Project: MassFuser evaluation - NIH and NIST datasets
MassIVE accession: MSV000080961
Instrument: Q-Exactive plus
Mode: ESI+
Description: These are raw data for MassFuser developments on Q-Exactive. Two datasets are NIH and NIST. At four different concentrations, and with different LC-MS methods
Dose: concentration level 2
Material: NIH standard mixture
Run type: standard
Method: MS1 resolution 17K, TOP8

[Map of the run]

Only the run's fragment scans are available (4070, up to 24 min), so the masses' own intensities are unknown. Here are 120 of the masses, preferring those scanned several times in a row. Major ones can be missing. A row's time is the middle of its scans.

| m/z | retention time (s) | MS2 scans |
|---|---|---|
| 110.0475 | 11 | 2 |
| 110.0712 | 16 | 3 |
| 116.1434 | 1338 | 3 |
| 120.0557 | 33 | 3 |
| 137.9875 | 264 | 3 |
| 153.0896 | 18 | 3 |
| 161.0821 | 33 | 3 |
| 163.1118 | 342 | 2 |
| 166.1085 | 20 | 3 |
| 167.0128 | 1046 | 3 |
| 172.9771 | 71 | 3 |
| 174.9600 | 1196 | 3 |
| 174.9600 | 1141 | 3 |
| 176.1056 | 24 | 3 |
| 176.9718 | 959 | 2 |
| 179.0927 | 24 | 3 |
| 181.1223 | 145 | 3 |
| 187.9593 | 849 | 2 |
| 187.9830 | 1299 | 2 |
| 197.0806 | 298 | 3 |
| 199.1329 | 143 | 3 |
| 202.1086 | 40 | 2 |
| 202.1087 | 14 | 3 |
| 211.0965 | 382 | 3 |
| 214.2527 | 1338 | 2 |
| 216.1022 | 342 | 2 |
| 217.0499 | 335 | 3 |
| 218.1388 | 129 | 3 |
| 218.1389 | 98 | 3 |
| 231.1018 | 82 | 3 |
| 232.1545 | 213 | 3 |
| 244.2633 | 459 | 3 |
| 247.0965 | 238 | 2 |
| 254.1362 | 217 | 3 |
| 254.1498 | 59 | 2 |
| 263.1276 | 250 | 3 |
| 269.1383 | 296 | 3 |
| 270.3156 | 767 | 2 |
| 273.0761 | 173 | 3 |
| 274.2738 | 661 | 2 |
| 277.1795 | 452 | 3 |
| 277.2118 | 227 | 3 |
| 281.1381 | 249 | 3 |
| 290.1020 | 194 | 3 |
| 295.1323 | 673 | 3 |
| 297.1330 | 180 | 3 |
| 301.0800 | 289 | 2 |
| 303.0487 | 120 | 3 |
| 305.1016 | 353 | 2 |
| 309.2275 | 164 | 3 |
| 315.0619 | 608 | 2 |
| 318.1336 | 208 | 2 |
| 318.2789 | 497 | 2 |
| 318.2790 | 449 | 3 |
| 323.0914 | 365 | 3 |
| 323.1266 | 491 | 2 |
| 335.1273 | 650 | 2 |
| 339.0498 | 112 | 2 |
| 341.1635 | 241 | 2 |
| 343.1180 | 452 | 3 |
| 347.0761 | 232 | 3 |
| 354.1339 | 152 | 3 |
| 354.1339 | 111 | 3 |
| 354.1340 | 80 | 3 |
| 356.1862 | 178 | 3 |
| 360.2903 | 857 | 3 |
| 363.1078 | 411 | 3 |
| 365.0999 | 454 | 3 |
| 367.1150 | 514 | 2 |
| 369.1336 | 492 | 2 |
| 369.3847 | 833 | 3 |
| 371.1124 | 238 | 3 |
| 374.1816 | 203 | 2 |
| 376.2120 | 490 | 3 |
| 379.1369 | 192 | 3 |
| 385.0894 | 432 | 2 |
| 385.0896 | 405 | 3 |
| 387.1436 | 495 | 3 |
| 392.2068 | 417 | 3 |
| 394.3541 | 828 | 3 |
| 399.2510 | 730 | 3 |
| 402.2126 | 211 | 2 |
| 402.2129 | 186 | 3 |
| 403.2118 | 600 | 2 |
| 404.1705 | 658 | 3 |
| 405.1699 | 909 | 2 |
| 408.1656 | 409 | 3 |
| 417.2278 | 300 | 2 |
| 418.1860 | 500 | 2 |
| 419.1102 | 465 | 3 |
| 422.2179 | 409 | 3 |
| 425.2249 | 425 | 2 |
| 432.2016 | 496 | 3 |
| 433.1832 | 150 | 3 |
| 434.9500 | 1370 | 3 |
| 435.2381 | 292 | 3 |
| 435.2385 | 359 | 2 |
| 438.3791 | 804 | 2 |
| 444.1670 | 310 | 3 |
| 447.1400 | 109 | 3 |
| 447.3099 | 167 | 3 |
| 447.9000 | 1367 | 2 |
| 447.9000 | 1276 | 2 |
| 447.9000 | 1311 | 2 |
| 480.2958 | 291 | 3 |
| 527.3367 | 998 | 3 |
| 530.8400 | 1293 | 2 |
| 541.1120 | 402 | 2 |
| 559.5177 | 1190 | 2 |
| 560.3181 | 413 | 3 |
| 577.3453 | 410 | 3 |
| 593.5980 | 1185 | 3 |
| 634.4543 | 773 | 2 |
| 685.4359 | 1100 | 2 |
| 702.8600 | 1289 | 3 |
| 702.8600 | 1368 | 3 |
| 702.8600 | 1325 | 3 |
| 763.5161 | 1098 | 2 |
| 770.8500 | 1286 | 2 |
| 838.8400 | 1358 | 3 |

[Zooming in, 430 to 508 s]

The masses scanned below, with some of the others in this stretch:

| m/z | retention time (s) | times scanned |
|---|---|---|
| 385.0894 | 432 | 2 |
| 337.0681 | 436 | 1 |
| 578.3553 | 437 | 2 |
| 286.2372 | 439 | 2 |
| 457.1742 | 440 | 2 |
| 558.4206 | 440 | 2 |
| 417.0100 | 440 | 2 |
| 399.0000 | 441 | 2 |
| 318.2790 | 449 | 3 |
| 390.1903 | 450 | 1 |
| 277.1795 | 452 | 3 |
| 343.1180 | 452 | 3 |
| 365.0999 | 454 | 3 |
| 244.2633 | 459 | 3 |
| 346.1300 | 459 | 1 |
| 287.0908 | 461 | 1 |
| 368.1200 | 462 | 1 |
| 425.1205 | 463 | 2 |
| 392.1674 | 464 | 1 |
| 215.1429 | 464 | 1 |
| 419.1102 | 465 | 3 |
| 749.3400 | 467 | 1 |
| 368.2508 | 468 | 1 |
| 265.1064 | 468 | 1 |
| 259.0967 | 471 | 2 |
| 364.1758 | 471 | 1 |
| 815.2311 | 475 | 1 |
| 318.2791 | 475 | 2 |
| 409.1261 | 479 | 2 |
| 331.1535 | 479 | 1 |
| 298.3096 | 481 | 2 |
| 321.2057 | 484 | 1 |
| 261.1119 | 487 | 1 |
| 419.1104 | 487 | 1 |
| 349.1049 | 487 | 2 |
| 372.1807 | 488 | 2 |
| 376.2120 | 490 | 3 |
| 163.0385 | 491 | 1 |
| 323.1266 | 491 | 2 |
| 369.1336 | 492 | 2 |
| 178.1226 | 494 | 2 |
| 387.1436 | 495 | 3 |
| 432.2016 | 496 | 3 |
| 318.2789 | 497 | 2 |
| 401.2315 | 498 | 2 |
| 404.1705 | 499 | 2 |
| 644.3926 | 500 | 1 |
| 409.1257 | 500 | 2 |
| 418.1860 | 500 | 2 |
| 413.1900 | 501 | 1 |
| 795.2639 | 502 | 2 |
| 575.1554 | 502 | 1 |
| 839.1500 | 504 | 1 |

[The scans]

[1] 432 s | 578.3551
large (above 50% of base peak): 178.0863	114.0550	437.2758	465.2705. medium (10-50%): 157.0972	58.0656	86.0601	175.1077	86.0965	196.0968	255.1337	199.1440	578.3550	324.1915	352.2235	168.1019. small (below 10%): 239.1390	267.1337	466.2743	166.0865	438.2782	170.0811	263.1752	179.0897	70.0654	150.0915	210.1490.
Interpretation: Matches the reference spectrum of destruxin A. Formula C29H47N5O7, ion [M+H]+, structure C=CCC1OC(=O)CCNC(=O)C(C)N(C)C(=O)C(C(C)C)N(C)C(=O)C(C(C)CC)NC(=O)C2CCCN2C1=O. No standard was run, so an isomer is possible. Class: Peptidomimetics.
Peak formulas, by exact mass: 58.0656 C3H8N+; 70.0654 C4H8N+; 86.0601 C4H8NO+; 86.0965 C5H12N+; 114.0550 C5H8NO2+; 150.0915 C9H12NO+; 157.0972 C7H13N2O2+; 166.0865 C9H12NO2+; 168.1019 C9H14NO2+; 170.0811 C8H12NO3+; 175.1077 C7H15N2O3+; 178.0863 C10H12NO2+; 196.0968 C10H14NO3+; 199.1440 C10H19N2O2+; 210.1490 C12H20NO2+; 239.1390 C12H19N2O3+; 255.1337 C12H19N2O4+; 263.1752 C15H23N2O2+; 267.1337 C13H19N2O4+; 324.1915 C16H26N3O4+; 352.2235 C18H30N3O4+; 437.2758 C22H37N4O5+; 465.2705 C23H37N4O6+; 578.3550 C29H48N5O7+ precursor

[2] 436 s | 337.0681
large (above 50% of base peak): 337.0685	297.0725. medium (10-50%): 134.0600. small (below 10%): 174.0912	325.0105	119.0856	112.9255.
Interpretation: Tentative composition C17H14NaO6+. A better scan would help confirm this. Estimated probability 0.82.
Peak formulas, by exact mass: 119.0856 C9H11+; 337.0685 C17H14NaO6+ precursor

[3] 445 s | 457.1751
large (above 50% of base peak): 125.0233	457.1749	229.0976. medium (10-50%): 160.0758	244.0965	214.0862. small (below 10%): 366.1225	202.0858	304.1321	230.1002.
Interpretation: Likely formula C27H24N2O5 ([M+H]+, ion C27H25N2O5+). Estimated probability 0.95. Likely class: Kavalactones.
Peak formulas, by exact mass: 125.0233 C6H5O3+; 160.0758 C10H10NO+; 202.0858 C12H12NO2+; 214.0862 C13H12NO2+; 229.0976 C13H13N2O2+; 244.0965 C14H14NO3+; 304.1321 C20H18NO2+; 457.1749 C27H25N2O5+ precursor
Structure candidates for C27H24N2O5 [M+H]+, most likely first: 70% Aspernigrin B, COc1cc(C(Cc2ccccc2)n2cc(C(N)=O)c(=O)cc2Cc2ccccc2)oc(=O)c1; 30% not listed

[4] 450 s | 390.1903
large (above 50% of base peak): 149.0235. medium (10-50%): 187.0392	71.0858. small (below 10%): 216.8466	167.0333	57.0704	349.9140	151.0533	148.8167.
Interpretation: The ion is C21H28NO6+. Estimated probability 0.95.
Peak formulas, by exact mass: 57.0704 C4H9+; 71.0858 C5H11+; 149.0235 C8H5O3+; 151.0533 C12H7+; 167.0333 C8H7O4+; 187.0392 C11H7O3+

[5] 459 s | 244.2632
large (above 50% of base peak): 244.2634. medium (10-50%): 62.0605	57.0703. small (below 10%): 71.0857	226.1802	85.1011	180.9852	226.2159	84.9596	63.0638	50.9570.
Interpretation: Likely formula C15H33NO ([M+H]+, ion C15H34NO+). Estimated probability 0.96.
Peak formulas, by exact mass: 57.0703 C4H9+; 62.0605 C2H8NO+; 71.0857 C5H11+; 85.1011 C6H13+; 244.2634 C15H34NO+ precursor
Structure candidates for C15H33NO [M+H]+, most likely first: 15% 2-(tridecan-2-ylamino)ethanol, CCCCCCCCCCCC(C)NCCO; 85% not listed

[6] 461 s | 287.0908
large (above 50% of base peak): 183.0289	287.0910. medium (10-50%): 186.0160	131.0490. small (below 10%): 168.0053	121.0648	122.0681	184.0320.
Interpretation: Likely formula C16H14O5 ([M+H]+, ion C16H15O5+). Estimated probability 0.98.
Peak formulas, by exact mass: 121.0648 C8H9O+; 131.0490 C9H7O+; 183.0289 C8H7O5+; 287.0910 C16H15O5+ precursor

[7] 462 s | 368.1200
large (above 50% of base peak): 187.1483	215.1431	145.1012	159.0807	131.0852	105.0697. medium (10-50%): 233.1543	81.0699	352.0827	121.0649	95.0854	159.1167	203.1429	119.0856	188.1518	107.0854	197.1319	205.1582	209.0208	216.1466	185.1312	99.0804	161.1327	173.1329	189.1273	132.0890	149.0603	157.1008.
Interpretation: Low-mass fragments fit 161.1327 C12H17+, 159.1167 C12H15+, 157.1008 C12H13+, 145.1012 C11H13+, 131.0852 C10H11+, 121.0649 C8H9O+, 119.0856 C9H11+, 107.0854 C8H11+, 105.0697 C8H9+, 99.0804 C6H11O+, 95.0854 C7H11+, 81.0699 C6H9+.

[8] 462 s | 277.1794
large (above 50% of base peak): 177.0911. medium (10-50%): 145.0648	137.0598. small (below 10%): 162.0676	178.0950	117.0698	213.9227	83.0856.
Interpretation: C17H26O4, seen as [M+H-H2O]+. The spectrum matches 6-Gingerol, CCCCCC(O)CC(=O)CCc1ccc(O)c(OC)c1 (MSI level 2). Compound class: Phenols.
Peak formulas, by exact mass: 83.0856 C6H11+; 117.0698 C9H9+; 137.0598 C8H9O2+; 145.0648 C10H9O+; 177.0911 C11H13O2+

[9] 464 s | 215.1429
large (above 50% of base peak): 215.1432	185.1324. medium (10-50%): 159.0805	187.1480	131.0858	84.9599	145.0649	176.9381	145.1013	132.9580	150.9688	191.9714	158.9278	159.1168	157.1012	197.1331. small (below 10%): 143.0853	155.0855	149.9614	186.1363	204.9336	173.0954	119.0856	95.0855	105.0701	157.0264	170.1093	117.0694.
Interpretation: The ion is C15H19O+. Estimated probability 1.00.
Peak formulas, by exact mass: 95.0855 C7H11+; 105.0701 C8H9+; 117.0694 C9H9+ (loss of C6H10O); 119.0856 C9H11+ (loss of C6H8O); 131.0858 C10H11+ (loss of C5H8O); 143.0853 C11H11+ (loss of C4H8O); 145.0649 C10H9O+ (loss of C5H10); 145.1013 C11H13+ (loss of C4H6O); 155.0855 C12H11+ (loss of C3H8O); 157.1012 C12H13+ (loss of C3H6O); 159.0805 C11H11O+ (loss of C4H8); 159.1168 C12H15+ (loss of C3H4O); 173.0954 C12H13O+ (loss of C3H6); 185.1324 C14H17+ (loss of CH2O); 187.1480 C14H19+ (loss of CO); 197.1331 C15H17+ (loss of H2O); 215.1432 C15H19O+ precursor

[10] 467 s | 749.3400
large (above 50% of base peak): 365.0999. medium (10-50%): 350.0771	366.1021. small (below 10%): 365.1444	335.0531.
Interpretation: Ranked ion formulas (unconfirmed): C35H57O15S+, score 0.16.

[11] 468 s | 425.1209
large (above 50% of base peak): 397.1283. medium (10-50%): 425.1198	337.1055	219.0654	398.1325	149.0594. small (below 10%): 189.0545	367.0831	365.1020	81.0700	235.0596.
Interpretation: The ion is C23H21O8+. Estimated probability 1.00. Likely class: Isoflavonoids.
Peak formulas, by exact mass: 81.0700 C6H9+; 149.0594 C9H9O2+; 189.0545 C11H9O3+; 219.0654 C12H11O4+; 235.0596 C12H11O5+; 337.1055 C20H17O5+ (loss of C3H4O3); 365.1020 C21H17O6+ (loss of C2H4O2); 367.0831 C20H15O7+ (loss of C3H6O); 397.1283 C22H21O7+ (loss of CO); 425.1198 C23H21O8+ precursor

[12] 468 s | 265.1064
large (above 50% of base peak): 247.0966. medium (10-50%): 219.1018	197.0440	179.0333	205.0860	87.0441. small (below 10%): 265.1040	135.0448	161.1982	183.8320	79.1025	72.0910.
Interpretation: Likely formula C14H16O5 ([M+H]+, ion C14H17O5+). Estimated probability 0.90.
Peak formulas, by exact mass: 87.0441 C4H7O2+; 135.0448 C8H7O2+; 179.0333 C9H7O4+ (loss of C5H10O); 197.0440 C9H9O5+ (loss of C5H8); 205.0860 C12H13O3+ (loss of C2H4O2); 219.1018 C13H15O3+ (loss of CH2O2); 247.0966 C14H15O4+ (loss of H2O); 265.1040 C14H17O5+ precursor
Structure candidates for C14H16O5 [M+H]+, most likely first: 20% Oxosorbicillinol (tautomer), CC=CC=CC(O)=C1C(=O)C(C)(O)C(=O)C(C)=C1O; 80% not listed

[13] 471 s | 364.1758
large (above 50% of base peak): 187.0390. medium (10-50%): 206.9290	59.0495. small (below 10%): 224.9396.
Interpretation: Tentative composition C19H26NO6+. Estimated probability 0.81.
Peak formulas, by exact mass: 59.0495 C3H7O+; 187.0390 C11H7O3+
Structure candidates for C19H22O6 [M+NH4]+, most likely first: 15% CC(C)CC(=O)OC1c2c(ccc3ccc(=O)oc23)OC(C)(C)C1O; 10% CCC(C)C(=O)OC1c2c(ccc3ccc(=O)oc23)OC(C)(C)C1O; 9% CC(C)CC(=O)OC1C(O)c2c(ccc3ccc(=O)oc23)OC1(C)C; 6% CCC(C)C(=O)OC1C(O)c2c(ccc3ccc(=O)oc23)OC1(C)C; 60% not listed

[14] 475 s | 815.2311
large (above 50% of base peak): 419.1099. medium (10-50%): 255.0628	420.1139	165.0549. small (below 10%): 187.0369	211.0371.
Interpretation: The ion is C44H40NaO14+. Estimated probability 1.00. Likely class: Azaphilones.
Peak formulas, by exact mass: 165.0549 C9H9O3+; 187.0369 C9H8NaO3+; 211.0371 C11H8NaO3+; 255.0628 C13H12NaO4+; 419.1099 C22H20NaO7+

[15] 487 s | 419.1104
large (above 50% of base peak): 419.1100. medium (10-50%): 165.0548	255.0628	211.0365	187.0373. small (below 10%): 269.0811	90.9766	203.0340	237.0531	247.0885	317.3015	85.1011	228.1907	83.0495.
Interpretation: Likely formula C22H20O7 ([M+Na]+, ion C22H20NaO7+). Estimated probability 0.95. Likely class: Azaphilones.
Peak formulas, by exact mass: 83.0495 C5H7O+; 85.1011 C6H13+; 165.0548 C9H9O3+; 187.0373 C9H8NaO3+; 203.0340 C11H7O4+; 211.0365 C11H8NaO3+; 237.0531 C13H10NaO3+; 255.0628 C13H12NaO4+; 269.0811 C16H13O4+; 419.1100 C22H20NaO7+ precursor

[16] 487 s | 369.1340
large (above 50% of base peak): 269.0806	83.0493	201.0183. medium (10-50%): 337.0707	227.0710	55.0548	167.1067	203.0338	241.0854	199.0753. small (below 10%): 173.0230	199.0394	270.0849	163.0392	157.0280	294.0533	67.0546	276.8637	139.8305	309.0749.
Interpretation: The ion is C21H21O6+. Estimated probability 1.00. Likely class: Coumarins and derivatives.
Peak formulas, by exact mass: 55.0548 C4H7+; 67.0546 C5H7+; 83.0493 C5H7O+; 163.0392 C9H7O3+; 167.1067 C10H15O2+; 199.0394 C12H7O3+; 199.0753 C13H11O2+; 203.0338 C11H7O4+; 227.0710 C14H11O3+; 241.0854 C15H13O3+; 269.0806 C16H13O4+; 309.0749 C18H13O5+ (loss of C3H8O)

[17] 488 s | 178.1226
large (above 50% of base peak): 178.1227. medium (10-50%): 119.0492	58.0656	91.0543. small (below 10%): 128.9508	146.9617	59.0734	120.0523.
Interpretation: The ion is C11H16NO+. Estimated probability 1.00. Likely class: Benzene and substituted derivatives.
Peak formulas, by exact mass: 58.0656 C3H8N+; 91.0543 C7H7+ (loss of C4H9NO); 119.0492 C8H7O+ (loss of C3H9N); 178.1227 C11H16NO+ precursor
Structure candidates for C11H16NO [M]+, most likely first: 34% (3-formylphenyl)methyl-trimethylazanium, C[N+](C)(C)Cc1cccc(C=O)c1; 27% (2-formylphenyl)methyl-trimethylazanium, C[N+](C)(C)Cc1ccccc1C=O; 16% trimethyl(phenacyl)azanium, C[N+](C)(C)CC(=O)c1ccccc1; 4% (4-formylphenyl)methyl-trimethylazanium, C[N+](C)(C)Cc1ccc(C=O)cc1; 19% not listed

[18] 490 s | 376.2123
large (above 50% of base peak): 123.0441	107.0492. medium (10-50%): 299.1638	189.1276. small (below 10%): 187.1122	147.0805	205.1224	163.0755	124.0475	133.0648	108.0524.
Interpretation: Likely formula C21H26O5 ([M+NH4]+, ion C21H30NO5+). Estimated probability 0.99. Likely class: Diarylheptanoids.
Peak formulas, by exact mass: 107.0492 C7H7O+; 123.0441 C7H7O2+; 133.0648 C9H9O+; 147.0805 C10H11O+; 163.0755 C10H11O2+; 187.1122 C13H15O+; 189.1276 C13H17O+; 205.1224 C13H17O2+; 299.1638 C19H23O3+ (loss of C2H7NO2)
Structure candidates for C21H26O5 [M+NH4]+, most likely first: 47% CC(=O)OC(CCCCc1ccc(O)cc1)CCc1ccc(O)c(O)c1; 10% CC(=O)OC(CCCCc1ccc(O)c(O)c1)CCc1ccc(O)cc1; 43% not listed

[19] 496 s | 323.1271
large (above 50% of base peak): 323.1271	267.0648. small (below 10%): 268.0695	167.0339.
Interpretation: Licoflavone A, CC(C)=CCc1cc2c(=O)cc(-c3ccc(O)cc3)oc2cc1O or a close isomer (C20H18O4, [M+H]+). Estimated probability 0.98.
Peak formulas, by exact mass: 167.0339 C8H7O4+; 267.0648 C16H11O4+ (loss of C4H8); 323.1271 C20H19O4+ precursor

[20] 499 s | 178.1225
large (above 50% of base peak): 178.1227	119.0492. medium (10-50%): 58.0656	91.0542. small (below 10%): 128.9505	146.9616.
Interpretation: The ion is C11H16NO+. Estimated probability 1.00. Likely class: Benzene and substituted derivatives.
Peak formulas, by exact mass: 58.0656 C3H8N+; 91.0542 C7H7+ (loss of C4H9NO); 119.0492 C8H7O+ (loss of C3H9N); 178.1227 C11H16NO+ precursor
Structure candidates for C11H16NO [M]+, most likely first: 34% (3-formylphenyl)methyl-trimethylazanium, C[N+](C)(C)Cc1cccc(C=O)c1; 27% (2-formylphenyl)methyl-trimethylazanium, C[N+](C)(C)Cc1ccccc1C=O; 16% trimethyl(phenacyl)azanium, C[N+](C)(C)CC(=O)c1ccccc1; 4% (4-formylphenyl)methyl-trimethylazanium, C[N+](C)(C)Cc1ccc(C=O)cc1; 19% not listed

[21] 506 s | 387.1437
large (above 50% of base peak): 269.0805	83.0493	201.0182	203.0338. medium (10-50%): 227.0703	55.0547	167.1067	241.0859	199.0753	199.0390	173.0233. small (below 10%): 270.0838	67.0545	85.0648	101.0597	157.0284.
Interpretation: CC=C(C)C(=O)OC(COc1c2occc2cc2ccc(=O)oc12)C(C)(C)O or a close isomer (C21H22O7, [M+H]+). Estimated probability 0.93. Likely class: Coumarins and derivatives.
Peak formulas, by exact mass: 55.0547 C4H7+; 67.0545 C5H7+; 83.0493 C5H7O+; 85.0648 C5H9O+; 101.0597 C5H9O2+; 167.1067 C10H15O2+; 199.0390 C12H7O3+; 199.0753 C13H11O2+; 203.0338 C11H7O4+; 227.0703 C14H11O3+; 241.0859 C15H13O3+; 269.0805 C16H13O4+
Structure candidates for C21H22O7 [M+H]+, most likely first: 27% CC=C(C)C(=O)OC(COc1c2occc2cc2ccc(=O)oc12)C(C)(C)O; 16% Heraclenol 2'-O-senecioate, CC(C)=CC(=O)OC(COc1c2occc2cc2ccc(=O)oc12)C(C)(C)O; 6% CC=C(C)C(=O)OC(C)(C)C(O)COc1c2occc2cc2ccc(=O)oc12; 51% not listed

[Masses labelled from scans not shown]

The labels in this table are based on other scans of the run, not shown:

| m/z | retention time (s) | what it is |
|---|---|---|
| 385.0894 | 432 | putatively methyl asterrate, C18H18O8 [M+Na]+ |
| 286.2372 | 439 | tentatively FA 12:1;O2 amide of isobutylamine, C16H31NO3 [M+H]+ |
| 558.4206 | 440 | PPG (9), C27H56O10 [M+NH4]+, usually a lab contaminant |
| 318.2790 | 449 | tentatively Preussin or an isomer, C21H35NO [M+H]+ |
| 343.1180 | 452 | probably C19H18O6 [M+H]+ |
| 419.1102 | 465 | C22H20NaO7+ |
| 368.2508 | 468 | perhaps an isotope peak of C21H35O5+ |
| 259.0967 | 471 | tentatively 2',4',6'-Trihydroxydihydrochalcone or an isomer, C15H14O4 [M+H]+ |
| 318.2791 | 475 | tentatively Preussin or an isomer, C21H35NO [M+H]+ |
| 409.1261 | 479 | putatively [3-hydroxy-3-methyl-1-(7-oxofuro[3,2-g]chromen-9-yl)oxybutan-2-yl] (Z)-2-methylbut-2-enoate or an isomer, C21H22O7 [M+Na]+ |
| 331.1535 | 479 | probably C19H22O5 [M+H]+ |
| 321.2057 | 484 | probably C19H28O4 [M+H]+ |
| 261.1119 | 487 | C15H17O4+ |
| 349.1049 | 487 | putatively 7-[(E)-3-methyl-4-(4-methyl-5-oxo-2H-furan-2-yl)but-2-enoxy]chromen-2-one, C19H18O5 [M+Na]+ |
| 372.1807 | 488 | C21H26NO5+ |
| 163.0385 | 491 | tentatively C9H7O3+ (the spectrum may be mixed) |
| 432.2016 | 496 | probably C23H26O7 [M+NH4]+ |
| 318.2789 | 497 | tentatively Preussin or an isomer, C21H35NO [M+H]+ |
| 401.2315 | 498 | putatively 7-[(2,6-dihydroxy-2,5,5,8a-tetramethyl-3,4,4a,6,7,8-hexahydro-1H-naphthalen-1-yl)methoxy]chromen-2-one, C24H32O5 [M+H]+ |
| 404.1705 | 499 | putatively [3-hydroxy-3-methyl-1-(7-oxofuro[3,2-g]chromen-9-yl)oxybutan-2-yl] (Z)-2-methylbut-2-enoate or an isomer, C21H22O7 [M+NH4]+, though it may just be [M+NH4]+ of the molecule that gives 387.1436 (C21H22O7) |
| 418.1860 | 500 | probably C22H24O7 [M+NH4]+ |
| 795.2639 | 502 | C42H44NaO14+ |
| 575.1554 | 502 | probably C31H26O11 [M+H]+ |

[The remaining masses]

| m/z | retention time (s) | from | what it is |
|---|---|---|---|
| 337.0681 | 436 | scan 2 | tentatively C17H14NaO6+ |
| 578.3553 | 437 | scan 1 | putatively destruxin A or an isomer, C29H47N5O7 [M+H]+ |
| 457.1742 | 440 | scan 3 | probably C27H24N2O5 [M+H]+ |
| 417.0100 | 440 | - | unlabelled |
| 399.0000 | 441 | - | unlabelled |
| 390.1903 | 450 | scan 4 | C21H28NO6+ |
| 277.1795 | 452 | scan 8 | putatively 6-Gingerol, C17H26O4 [M+H-H2O]+ |
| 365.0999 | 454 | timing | probably [M+Na]+ of the molecule that gives 343.1180 (C19H18O6) |
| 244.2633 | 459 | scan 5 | probably C15H33NO [M+H]+ |
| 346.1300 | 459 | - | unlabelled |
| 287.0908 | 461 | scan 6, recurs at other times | probably C16H14O5 [M+H]+ (perhaps background, or a peak's tail) |
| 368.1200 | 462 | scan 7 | unlabelled |
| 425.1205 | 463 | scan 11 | C23H21O8+ |
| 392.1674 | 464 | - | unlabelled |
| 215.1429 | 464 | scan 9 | C15H19O+ |
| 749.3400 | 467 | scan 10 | unlabelled |
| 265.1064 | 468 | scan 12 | probably C14H16O5 [M+H]+ |
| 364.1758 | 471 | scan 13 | tentatively C19H26NO6+ |
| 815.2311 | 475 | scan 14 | C44H40NaO14+ |
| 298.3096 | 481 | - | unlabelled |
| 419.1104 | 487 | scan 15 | probably C22H20O7 [M+Na]+ |
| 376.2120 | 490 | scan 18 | probably C21H26O5 [M+NH4]+ |
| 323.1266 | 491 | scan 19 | Licoflavone A or an isomer, C20H18O4 [M+H]+ |
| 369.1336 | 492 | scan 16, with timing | probably [M+H-H2O]+ of the molecule that gives 387.1436 (C21H22O7) |
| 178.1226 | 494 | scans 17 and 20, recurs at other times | C11H16NO+ (perhaps background, or a peak's tail) |
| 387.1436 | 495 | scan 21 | CC=C(C)C(=O)OC(COc1c2occc2cc2ccc(=O)oc12)C(C)(C)O or an isomer, C21H22O7 [M+H]+ |
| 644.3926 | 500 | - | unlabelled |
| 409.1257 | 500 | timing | probably [M+Na]+ of the molecule that gives 387.1436 (C21H22O7) |
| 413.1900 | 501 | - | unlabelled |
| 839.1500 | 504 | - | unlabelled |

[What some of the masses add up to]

- At 452 s, 2 masses probably come from one molecule, C19H18O6: 343.1180 [M+H]+ and 365.0999 [M+Na]+.
- At 495 s, 3 masses probably come from one molecule, CC=C(C)C(=O)OC(COc1c2occc2cc2ccc(=O)oc12)C(C)(C)O or an isomer (C21H22O7): 387.1436 [M+H]+, 409.1257 [M+Na]+ and 369.1336 [M+H-H2O]+.